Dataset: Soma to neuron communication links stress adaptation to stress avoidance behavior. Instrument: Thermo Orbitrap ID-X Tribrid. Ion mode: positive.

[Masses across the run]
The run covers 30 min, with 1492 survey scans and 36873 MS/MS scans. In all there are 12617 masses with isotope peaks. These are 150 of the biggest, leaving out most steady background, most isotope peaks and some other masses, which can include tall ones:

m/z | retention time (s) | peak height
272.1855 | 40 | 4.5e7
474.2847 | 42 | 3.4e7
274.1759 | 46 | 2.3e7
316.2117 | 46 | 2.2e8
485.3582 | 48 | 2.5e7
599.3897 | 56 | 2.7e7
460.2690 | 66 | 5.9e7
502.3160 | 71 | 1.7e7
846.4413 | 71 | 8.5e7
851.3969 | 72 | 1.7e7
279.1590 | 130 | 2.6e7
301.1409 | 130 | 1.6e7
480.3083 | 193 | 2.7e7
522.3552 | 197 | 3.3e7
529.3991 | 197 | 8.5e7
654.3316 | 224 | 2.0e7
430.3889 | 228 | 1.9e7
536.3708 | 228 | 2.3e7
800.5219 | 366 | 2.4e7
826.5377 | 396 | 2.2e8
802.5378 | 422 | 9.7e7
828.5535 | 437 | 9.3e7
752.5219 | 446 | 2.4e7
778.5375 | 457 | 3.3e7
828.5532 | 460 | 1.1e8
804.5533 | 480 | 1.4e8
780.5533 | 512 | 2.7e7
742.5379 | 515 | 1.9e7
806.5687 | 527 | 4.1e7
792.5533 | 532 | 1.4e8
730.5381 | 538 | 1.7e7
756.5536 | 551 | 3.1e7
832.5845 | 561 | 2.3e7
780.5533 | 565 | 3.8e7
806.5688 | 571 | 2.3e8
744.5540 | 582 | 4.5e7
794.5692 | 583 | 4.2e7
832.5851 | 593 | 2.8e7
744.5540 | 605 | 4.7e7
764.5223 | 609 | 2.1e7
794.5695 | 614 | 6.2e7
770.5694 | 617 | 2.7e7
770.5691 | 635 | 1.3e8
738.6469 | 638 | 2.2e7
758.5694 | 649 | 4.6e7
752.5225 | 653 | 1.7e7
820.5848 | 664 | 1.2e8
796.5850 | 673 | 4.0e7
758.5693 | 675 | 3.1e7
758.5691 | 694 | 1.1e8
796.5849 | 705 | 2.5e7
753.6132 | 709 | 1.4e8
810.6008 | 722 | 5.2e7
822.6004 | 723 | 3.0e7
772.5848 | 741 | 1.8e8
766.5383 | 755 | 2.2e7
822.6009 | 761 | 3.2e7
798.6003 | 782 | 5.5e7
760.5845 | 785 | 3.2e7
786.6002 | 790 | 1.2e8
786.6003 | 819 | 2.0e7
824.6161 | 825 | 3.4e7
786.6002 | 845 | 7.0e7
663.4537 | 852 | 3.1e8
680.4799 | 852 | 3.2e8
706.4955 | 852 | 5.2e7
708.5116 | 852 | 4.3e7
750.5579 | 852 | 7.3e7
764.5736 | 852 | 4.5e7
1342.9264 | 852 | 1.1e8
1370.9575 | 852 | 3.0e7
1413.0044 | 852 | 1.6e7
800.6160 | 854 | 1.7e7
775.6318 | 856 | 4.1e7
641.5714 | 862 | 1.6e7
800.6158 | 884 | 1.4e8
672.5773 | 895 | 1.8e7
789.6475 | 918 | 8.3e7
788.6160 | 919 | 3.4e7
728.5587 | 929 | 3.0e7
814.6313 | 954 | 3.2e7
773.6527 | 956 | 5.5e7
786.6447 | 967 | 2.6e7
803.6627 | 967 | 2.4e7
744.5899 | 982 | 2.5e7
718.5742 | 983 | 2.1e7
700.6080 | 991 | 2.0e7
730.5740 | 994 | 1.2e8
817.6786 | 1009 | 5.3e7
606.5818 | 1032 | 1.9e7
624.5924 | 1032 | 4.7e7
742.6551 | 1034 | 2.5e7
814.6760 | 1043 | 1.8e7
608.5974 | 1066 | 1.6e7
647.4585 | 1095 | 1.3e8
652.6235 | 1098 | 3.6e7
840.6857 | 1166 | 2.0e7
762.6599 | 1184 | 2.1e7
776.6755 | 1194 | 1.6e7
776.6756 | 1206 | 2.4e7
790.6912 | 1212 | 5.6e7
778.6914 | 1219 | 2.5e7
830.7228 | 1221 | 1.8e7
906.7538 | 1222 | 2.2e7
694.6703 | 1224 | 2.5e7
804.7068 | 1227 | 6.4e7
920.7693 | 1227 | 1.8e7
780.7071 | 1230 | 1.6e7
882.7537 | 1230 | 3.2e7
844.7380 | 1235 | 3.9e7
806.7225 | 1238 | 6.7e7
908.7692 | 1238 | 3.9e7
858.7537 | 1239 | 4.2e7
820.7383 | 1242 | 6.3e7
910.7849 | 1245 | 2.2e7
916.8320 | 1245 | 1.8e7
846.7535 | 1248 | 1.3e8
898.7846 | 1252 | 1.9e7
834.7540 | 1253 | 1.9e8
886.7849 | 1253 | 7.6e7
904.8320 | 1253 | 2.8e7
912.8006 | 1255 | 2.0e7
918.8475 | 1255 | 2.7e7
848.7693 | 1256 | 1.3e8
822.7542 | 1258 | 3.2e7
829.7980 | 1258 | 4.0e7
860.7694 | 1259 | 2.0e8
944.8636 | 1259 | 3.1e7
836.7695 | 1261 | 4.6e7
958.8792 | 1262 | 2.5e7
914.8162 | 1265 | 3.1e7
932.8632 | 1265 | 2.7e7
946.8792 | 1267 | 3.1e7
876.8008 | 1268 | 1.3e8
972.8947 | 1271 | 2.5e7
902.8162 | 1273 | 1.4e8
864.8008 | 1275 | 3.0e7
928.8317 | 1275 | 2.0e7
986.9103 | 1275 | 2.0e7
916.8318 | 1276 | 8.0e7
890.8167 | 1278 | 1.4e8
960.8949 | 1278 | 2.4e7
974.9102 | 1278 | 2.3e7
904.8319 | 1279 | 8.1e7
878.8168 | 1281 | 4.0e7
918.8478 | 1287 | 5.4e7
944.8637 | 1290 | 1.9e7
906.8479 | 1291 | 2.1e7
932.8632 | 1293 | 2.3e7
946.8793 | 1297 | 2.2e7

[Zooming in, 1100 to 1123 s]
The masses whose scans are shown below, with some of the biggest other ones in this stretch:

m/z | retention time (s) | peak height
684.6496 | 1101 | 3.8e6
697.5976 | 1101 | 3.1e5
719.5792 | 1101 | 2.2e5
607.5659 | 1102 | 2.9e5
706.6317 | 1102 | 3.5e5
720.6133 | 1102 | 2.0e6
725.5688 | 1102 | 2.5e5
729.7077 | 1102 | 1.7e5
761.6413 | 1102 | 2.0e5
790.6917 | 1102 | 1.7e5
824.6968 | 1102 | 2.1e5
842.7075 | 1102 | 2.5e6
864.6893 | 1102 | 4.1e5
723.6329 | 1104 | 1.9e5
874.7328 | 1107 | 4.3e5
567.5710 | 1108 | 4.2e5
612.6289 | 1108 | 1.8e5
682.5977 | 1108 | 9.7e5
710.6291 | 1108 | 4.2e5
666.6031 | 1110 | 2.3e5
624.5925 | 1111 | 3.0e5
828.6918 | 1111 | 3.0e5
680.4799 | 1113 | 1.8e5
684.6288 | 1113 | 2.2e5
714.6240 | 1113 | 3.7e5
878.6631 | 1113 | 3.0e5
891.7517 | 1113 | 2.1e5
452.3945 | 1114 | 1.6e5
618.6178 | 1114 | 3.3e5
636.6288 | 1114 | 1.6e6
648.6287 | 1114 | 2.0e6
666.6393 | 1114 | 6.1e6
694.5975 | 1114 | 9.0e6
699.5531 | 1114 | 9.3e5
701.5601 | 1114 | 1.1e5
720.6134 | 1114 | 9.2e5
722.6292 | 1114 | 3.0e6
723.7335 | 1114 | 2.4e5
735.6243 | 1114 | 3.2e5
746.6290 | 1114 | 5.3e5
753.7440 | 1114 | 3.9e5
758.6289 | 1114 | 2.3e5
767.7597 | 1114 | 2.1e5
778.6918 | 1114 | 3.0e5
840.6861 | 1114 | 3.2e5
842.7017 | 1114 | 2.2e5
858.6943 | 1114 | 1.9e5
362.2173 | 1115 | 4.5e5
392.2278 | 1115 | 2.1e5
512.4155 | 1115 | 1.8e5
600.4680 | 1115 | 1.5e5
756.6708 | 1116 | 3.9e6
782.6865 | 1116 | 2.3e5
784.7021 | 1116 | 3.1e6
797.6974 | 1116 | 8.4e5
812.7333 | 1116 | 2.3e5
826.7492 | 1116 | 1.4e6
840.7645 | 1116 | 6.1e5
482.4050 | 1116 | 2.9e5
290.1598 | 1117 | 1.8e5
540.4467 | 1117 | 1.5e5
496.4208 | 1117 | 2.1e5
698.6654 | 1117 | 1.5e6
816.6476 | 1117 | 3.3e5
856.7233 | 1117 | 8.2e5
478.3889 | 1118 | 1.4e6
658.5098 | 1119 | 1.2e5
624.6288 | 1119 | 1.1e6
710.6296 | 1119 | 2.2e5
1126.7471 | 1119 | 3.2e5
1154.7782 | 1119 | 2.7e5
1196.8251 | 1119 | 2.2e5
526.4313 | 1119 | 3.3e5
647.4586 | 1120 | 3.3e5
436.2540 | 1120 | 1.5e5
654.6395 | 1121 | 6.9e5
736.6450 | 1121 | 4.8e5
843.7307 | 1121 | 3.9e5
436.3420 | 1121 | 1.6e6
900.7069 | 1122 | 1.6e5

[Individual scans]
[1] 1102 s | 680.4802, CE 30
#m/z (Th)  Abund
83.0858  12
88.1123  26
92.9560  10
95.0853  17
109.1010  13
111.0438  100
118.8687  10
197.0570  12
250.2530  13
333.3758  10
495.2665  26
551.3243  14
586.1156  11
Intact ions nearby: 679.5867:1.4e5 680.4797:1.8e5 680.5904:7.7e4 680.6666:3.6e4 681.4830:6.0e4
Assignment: Best ion formula, uncertain: C42H67NO4P+. This scan alone may not settle the call.

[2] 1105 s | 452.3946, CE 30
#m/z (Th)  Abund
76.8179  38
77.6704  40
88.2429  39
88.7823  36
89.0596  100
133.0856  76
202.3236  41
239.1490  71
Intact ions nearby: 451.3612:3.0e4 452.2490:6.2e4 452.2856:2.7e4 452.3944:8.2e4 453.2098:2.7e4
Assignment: Likely CCCCCCCCCCCCCCOCCOCCOCCOCCOCCO or a close isomer (C24H50O6, [M+NH4]+). Estimated probability 0.74. The spectrum may be mixed.
Assigned peaks: 239.1490 C10H23O6+

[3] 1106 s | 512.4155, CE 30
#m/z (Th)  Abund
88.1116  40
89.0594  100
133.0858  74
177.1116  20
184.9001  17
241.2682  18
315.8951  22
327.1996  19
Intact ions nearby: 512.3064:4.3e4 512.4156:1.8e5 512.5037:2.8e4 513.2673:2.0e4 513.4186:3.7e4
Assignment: Ion formula C26H58NO8+; adduct and structure open. Estimated probability 0.99. Likely class: Organooxygen compounds.
Assigned peaks: 89.0594 C4H9O2+; 133.0858 C6H13O3+; 177.1116 C8H17O4+

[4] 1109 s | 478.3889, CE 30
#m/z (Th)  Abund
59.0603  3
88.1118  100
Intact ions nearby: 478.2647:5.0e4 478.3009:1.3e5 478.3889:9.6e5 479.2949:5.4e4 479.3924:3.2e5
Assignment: Ion formula C29H52NO4+; adduct and structure open. Estimated probability 0.94. Likely class: Steroids and steroid derivatives.
Assigned peaks: 88.1118 C5H14N+

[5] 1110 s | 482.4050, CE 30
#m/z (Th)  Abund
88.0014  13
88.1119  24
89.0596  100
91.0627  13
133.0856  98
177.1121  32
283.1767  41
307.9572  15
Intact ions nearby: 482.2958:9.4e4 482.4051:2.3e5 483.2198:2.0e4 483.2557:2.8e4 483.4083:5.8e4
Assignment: Ion formula C25H56NO7+; adduct and structure open. Estimated probability 0.98.

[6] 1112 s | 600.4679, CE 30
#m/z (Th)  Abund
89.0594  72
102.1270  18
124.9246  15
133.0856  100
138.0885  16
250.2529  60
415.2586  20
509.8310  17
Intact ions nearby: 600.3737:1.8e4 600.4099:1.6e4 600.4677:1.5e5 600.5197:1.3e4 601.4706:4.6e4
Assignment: Ion formula C30H66NO10+; adduct and structure open. Estimated probability 0.99. Likely class: Organooxygen compounds.
Assigned peaks: 89.0594 C4H9O2+; 133.0856 C6H13O3+; 250.2529 C17H32N+

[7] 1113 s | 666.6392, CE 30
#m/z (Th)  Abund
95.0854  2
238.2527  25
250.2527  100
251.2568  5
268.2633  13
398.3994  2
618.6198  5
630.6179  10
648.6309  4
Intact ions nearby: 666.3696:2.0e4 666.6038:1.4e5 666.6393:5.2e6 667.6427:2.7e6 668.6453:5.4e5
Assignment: Ion formula C42H84NO4+; adduct and structure open. Estimated probability 1.00. Likely class: Sphingolipids.
Assigned peaks: 238.2527 C16H32N+; 250.2527 C17H32N+; 268.2633 C17H34NO+; 630.6179 C42H80NO2+ (2 H2O lost)

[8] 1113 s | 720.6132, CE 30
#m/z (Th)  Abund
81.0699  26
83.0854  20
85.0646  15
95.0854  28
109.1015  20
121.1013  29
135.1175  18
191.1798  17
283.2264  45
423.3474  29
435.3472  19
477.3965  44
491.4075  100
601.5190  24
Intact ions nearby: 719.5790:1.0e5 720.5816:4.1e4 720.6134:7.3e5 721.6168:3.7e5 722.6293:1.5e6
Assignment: Ion C44H82NO6+, likely [M+NH4]+ of C44H78O6; structure open. Estimated probability 0.98.
Assigned peaks: 81.0699 C6H9+; 83.0854 C6H11+; 85.0646 C5H9O+; 95.0854 C7H11+; 109.1015 C8H13+; 121.1013 C9H13+; 135.1175 C10H15+; 191.1798 C14H23+; 283.2264 C17H31O3+; 435.3472 C27H47O4+; 491.4075 C31H55O4+; 601.5190 C39H69O4+

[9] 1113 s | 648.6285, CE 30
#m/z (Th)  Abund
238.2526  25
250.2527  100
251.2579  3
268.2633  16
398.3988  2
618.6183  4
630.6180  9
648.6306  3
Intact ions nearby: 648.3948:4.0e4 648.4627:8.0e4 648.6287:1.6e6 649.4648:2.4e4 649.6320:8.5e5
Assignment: Ion formula C42H82NO3+; adduct and structure open. Estimated probability 1.00. Likely class: Sphingolipids.
Assigned peaks: 238.2526 C16H32N+; 250.2527 C17H32N+; 268.2633 C17H34NO+; 618.6183 C41H80NO2+ (CH2O lost); 630.6180 C42H80NO2+ (H2O lost); 648.6306 C42H82NO3+ (precursor)

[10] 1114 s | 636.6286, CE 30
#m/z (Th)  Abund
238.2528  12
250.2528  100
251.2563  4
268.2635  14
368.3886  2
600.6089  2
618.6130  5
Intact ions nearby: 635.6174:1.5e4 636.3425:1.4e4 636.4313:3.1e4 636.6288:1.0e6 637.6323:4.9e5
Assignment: Ion C41H82NO3+, likely [M+H]+ of C41H81NO3; structure open. Estimated probability 1.00. Likely class: Sphingolipids.
Assigned peaks: 238.2528 C16H32N+; 250.2528 C17H32N+; 268.2635 C17H34NO+

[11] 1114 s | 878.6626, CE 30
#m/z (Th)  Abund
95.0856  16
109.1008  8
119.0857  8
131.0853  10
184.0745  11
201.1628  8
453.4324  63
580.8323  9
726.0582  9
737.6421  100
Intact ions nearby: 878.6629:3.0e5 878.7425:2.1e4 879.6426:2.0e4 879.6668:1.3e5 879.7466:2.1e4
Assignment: Ion formula C51H93NO8P+; adduct and structure open. Estimated probability 0.99. Likely class: Glycerophospholipids.
Assigned peaks: 95.0856 C7H11+; 109.1008 C8H13+; 119.0857 C9H11+; 131.0853 C10H11+; 201.1628 C15H21+; 453.4324 C32H55N+•; 737.6421 C49H85O4+

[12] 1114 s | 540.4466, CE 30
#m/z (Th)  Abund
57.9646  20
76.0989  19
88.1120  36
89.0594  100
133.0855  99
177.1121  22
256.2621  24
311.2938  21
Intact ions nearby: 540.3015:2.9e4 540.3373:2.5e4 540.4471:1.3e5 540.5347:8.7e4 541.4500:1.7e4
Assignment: Ion formula C28H62NO8+; adduct and structure open. Estimated probability 0.99.
Assigned peaks: 256.2621 C16H34NO+

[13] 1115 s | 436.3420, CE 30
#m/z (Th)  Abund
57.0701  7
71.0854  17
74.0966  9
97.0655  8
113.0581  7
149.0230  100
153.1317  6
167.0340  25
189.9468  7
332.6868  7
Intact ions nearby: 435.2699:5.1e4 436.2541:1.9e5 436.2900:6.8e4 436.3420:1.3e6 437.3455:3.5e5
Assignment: Ion C26H46NO4+, likely [M+NH4]+ of C26H42O4; structure open. Estimated probability 0.95. Likely class: Benzene and substituted derivatives.
Assigned peaks: 57.0701 C4H9+; 71.0854 C5H11+; 97.0655 C6H9O+; 149.0230 C8H5O3+; 167.0340 C8H7O4+

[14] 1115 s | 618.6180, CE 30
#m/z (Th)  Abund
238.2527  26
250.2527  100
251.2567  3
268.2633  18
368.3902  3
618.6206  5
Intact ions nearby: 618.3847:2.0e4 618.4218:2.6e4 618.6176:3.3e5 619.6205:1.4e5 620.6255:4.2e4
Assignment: Elutes with scan 10, and together they fit one molecule, C41H81NO3, as [M+H]+ there and [M+H-H2O]+ here. The ion is then C41H80NO2+.
Assigned peaks: 238.2527 C16H32N+; 250.2527 C17H32N+; 268.2633 C17H34NO+; 618.6206 C41H80NO2+ (precursor)

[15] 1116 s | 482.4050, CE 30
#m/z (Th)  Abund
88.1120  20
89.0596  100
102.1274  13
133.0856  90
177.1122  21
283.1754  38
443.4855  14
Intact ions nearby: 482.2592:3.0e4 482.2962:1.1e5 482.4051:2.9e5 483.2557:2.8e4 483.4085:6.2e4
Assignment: Ion formula C25H56NO7+; adduct and structure open. Estimated probability 0.98. Likely class: Organooxygen compounds.
Assigned peaks: 283.1754 C12H27O7+

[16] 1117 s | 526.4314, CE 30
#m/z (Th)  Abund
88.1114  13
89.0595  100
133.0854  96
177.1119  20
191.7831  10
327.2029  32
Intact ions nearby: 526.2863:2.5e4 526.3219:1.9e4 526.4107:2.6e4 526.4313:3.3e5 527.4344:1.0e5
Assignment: Ion C27H60NO8+, likely [M+NH4]+ of C27H56O8; structure open. Estimated probability 0.98.
Chance of each structure for C27H56O8 [M+NH4]+: 0.19 CCCCCCCCCCCCCOCCOCCOCCOCCOCCOCCOCCO; 0.10 CCCCCCCCCCCC(C)OCCOCCOCCOCCOCCOCCOCCO (in silico); 0.71 none of these

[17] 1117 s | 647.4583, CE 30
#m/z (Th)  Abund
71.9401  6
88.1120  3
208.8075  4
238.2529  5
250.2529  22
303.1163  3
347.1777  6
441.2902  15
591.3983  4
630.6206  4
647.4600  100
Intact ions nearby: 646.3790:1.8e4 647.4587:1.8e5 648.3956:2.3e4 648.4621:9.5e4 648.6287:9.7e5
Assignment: Ion C42H64O3P+, likely [M+H]+ of C42H63O3P; structure open.

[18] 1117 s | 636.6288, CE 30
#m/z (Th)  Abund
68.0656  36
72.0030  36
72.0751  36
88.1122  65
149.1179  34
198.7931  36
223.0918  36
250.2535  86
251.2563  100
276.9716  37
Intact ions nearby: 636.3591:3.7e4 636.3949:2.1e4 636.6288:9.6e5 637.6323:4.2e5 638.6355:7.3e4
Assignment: Best ion formula, uncertain: C41H82NO3+. Some main peaks are unassigned, so the spectrum may be mixed.

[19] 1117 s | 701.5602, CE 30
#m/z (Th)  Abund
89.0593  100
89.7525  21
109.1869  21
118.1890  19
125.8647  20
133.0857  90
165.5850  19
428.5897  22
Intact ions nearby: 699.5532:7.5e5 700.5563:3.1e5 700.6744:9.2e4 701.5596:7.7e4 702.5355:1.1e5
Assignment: Best ion formula, uncertain: C42H76NaO6+.

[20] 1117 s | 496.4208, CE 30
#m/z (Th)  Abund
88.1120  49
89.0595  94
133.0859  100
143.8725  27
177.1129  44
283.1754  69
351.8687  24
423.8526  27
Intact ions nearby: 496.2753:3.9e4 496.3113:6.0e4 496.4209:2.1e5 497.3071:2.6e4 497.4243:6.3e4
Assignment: Ion formula C26H58NO7+; adduct and structure open. Estimated probability 0.92.
Assigned peaks: 283.1754 C12H27O7+

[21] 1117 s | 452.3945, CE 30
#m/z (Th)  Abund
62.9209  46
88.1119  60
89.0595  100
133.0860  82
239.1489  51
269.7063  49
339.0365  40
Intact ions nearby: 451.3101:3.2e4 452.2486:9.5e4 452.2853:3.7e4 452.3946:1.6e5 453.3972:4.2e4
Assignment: Best ion formula, uncertain: C24H54NO6+. Estimated probability 0.80.
Assigned peaks: 239.1489 C10H23O6+

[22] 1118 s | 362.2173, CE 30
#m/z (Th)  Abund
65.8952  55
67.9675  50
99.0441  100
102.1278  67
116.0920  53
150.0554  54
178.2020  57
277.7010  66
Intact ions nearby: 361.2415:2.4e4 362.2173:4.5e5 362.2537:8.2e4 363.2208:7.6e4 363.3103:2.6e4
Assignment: Best ion formula, uncertain: C17H32NO7+. This scan alone may not settle the call.

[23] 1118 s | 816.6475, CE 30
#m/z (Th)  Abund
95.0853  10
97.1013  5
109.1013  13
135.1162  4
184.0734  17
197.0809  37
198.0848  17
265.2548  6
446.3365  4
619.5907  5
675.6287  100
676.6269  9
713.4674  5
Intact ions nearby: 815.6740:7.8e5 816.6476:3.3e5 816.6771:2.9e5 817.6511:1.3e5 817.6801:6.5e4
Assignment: Ion formula C46H91NO8P+; adduct and structure open. Estimated probability 0.99. Likely class: Glycerophospholipids.
Assigned peaks: 95.0853 C7H11+; 97.1013 C7H13+; 109.1013 C8H13+; 135.1162 C10H15+; 184.0734 C5H15NO4P+; 197.0809 C10H13O4+; 675.6287 C44H83O4+

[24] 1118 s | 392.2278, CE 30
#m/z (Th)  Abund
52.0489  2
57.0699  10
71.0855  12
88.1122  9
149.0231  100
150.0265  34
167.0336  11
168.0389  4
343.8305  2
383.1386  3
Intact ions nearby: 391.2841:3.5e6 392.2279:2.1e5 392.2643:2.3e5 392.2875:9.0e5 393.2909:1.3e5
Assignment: Best ion formula, uncertain: C18H34NO8+. This ion alone may not settle the call. Estimated probability 0.57. The spectrum may be mixed.
Assigned peaks: 57.0699 C4H9+; 71.0855 C5H11+; 88.1122 C5H14N+; 149.0231 C8H5O3+; 167.0336 C8H7O4+

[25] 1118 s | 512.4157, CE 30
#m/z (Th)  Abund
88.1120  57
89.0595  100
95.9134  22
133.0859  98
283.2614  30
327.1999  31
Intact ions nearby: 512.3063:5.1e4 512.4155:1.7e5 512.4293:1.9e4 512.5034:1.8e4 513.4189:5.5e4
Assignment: Ion formula C26H58NO8+; adduct and structure open. Estimated probability 0.99. Likely class: Organooxygen compounds.
Assigned peaks: 89.0595 C4H9O2+; 133.0859 C6H13O3+; 327.1999 C14H31O8+

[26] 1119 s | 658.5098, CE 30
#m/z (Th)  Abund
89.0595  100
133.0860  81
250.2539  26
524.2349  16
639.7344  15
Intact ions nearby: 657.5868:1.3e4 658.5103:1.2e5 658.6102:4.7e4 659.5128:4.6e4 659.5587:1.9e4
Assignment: [M+NH4]+ of C33H68O11; a weak lead is C13-Alcohol-10-ethoxylate, CCCCCCCCCCCCCOCCOCCOCCOCCOCCOCCOCCOCCOCCOCCO or something close to it. Estimated probability 0.51.
Chance of each structure for C33H68O11 [M+NH4]+: 0.37 C13-Alcohol-10-ethoxylate, CCCCCCCCCCCCCOCCOCCOCCOCCOCCOCCOCCOCCOCCOCCO; 0.63 none of these
Assigned peaks: 89.0595 C4H9O2+; 133.0860 C6H13O3+

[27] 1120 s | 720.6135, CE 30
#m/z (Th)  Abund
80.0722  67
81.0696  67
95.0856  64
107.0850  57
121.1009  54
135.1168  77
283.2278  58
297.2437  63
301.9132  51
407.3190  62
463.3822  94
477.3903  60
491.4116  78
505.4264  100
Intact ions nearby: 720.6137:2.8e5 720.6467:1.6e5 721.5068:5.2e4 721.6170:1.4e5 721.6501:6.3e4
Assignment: Ion formula C44H82NO6+; adduct and structure open.

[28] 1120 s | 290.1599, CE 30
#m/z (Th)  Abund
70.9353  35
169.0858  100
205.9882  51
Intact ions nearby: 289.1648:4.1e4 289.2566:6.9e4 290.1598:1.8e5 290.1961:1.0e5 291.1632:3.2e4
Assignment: Ion formula C13H24NO6+; adduct and structure open. This scan alone may not settle the call. Estimated probability 0.94.
Assigned peaks: 169.0858 C9H13O3+

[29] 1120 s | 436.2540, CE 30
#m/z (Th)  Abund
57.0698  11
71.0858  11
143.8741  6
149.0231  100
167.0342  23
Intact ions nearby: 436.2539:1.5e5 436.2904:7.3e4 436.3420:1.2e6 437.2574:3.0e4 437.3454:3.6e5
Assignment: Fragments with one fitting formula: 71.0858 C5H11+, 57.0698 C4H9+. The spectrum may be mixed.

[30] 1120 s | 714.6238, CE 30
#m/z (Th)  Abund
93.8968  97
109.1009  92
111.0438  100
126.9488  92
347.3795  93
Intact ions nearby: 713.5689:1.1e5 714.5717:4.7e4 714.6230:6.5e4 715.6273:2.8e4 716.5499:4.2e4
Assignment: Best ion formula, uncertain: C42H84NO7+.

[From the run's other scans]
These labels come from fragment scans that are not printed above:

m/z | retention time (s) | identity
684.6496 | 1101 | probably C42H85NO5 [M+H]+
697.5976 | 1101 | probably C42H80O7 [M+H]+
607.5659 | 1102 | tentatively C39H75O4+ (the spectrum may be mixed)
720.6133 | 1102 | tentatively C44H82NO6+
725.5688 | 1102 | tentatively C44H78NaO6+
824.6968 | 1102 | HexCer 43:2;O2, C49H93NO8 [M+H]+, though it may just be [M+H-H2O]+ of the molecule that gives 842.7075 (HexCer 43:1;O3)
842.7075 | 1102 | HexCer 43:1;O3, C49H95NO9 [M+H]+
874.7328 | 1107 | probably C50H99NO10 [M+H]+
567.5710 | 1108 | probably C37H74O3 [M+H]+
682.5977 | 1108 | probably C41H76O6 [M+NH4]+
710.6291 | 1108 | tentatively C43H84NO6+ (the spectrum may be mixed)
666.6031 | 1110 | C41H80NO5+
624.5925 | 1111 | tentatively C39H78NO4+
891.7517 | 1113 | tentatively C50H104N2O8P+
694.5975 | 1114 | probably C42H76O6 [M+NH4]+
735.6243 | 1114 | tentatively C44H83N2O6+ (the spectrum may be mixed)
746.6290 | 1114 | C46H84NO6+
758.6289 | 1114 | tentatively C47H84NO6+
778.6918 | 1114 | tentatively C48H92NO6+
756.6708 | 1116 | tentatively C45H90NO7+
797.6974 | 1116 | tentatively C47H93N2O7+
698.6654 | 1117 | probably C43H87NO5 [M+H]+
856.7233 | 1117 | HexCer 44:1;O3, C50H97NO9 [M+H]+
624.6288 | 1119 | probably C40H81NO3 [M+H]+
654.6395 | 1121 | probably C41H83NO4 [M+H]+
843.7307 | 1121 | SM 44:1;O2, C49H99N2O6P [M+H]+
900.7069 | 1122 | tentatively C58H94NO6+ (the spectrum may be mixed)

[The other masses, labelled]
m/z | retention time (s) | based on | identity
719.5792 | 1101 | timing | probably [M+Na]+ of the molecule that gives 697.5976 (C42H80O7)
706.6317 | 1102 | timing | probably [M+Na]+ of the molecule that gives 684.6496 (C42H85NO5)
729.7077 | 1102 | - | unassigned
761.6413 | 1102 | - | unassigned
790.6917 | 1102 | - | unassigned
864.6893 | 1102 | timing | probably [M+Na]+ of the molecule that gives 842.7075 (HexCer 43:1;O3)
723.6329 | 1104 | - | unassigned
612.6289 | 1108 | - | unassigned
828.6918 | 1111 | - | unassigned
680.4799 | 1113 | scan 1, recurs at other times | tentatively C42H67NO4P+ (perhaps background, or a peak's tail)
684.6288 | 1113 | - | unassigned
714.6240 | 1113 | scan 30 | tentatively C42H84NO7+
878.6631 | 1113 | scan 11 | C51H93NO8P+
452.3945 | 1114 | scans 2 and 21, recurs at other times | likely CCCCCCCCCCCCCCOCCOCCOCCOCCOCCO or an isomer, C24H50O6 [M+NH4]+ (the spectrum may be mixed), usually a lab contaminant (perhaps background, or a peak's tail)
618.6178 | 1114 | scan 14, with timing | probably [M+H-H2O]+ of the molecule that gives 636.6288 (C41H81NO3)
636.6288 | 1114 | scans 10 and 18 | probably C41H81NO3 [M+H]+
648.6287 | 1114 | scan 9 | C42H82NO3+
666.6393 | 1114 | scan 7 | C42H84NO4+
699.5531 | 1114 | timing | probably [M+Na]+ of the molecule that gives 694.5975 (C42H76O6)
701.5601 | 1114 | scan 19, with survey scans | probably an isotope peak of 699.5531
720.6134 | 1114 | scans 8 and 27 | probably C44H78O6 [M+NH4]+
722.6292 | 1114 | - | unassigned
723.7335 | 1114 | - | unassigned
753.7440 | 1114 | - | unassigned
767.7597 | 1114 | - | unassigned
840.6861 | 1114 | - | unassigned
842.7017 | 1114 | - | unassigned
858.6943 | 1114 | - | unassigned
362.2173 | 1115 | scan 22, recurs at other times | tentatively C17H32NO7+ (perhaps background, or a peak's tail)
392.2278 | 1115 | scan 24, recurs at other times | tentatively C18H34NO8+ (the spectrum may be mixed) (perhaps background, or a peak's tail)
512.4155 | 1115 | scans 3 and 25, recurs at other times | C26H58NO8+ (perhaps background, or a peak's tail)
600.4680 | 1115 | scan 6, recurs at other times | C30H66NO10+ (perhaps background, or a peak's tail)
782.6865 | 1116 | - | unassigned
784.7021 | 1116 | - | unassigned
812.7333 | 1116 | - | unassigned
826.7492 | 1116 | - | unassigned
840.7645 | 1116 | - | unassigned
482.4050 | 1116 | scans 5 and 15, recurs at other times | C25H56NO7+ (perhaps background, or a peak's tail)
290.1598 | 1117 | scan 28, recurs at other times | probably C13H24NO6+ (perhaps background, or a peak's tail)
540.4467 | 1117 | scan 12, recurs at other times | C28H62NO8+ (perhaps background, or a peak's tail)
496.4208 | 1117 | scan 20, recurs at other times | C26H58NO7+ (perhaps background, or a peak's tail)
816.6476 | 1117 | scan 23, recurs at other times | C46H91NO8P+ (perhaps background, or a peak's tail)
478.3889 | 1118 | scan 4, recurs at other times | C29H52NO4+ (perhaps background, or a peak's tail)
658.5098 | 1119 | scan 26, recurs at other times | tentatively C13-Alcohol-10-ethoxylate or an isomer, C33H68O11 [M+NH4]+, usually a lab contaminant (perhaps background, or a peak's tail)
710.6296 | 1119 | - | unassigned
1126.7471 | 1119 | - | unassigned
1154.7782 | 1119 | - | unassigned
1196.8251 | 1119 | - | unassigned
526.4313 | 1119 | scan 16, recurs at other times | probably C27H56O8 [M+NH4]+ (perhaps background, or a peak's tail)
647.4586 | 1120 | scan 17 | probably C42H63O3P [M+H]+
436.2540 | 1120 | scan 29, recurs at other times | unassigned (perhaps background, or a peak's tail)
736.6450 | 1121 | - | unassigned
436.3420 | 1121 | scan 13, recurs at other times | probably C26H42O4 [M+NH4]+ (perhaps background, or a peak's tail)

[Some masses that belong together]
- At 1101 s, 2 masses probably come from one molecule, C42H85NO5: 684.6496 [M+H]+ and 706.6317 [M+Na]+.
- At 1101 s, 2 masses probably come from one molecule, C42H80O7: 697.5976 [M+H]+ and 719.5792 [M+Na]+.
- At 1102 s, 2 masses probably come from one molecule, HexCer 43:1;O3 (C49H95NO9): 842.7075 [M+H]+ and 864.6893 [M+Na]+.
- At 1114 s, 2 masses probably come from one molecule, C41H81NO3: 636.6288 [M+H]+ and 618.6178 [M+H-H2O]+.
- At 1114 s, 2 masses probably come from one molecule, C42H76O6: 694.5975 [M+NH4]+ and 699.5531 [M+Na]+.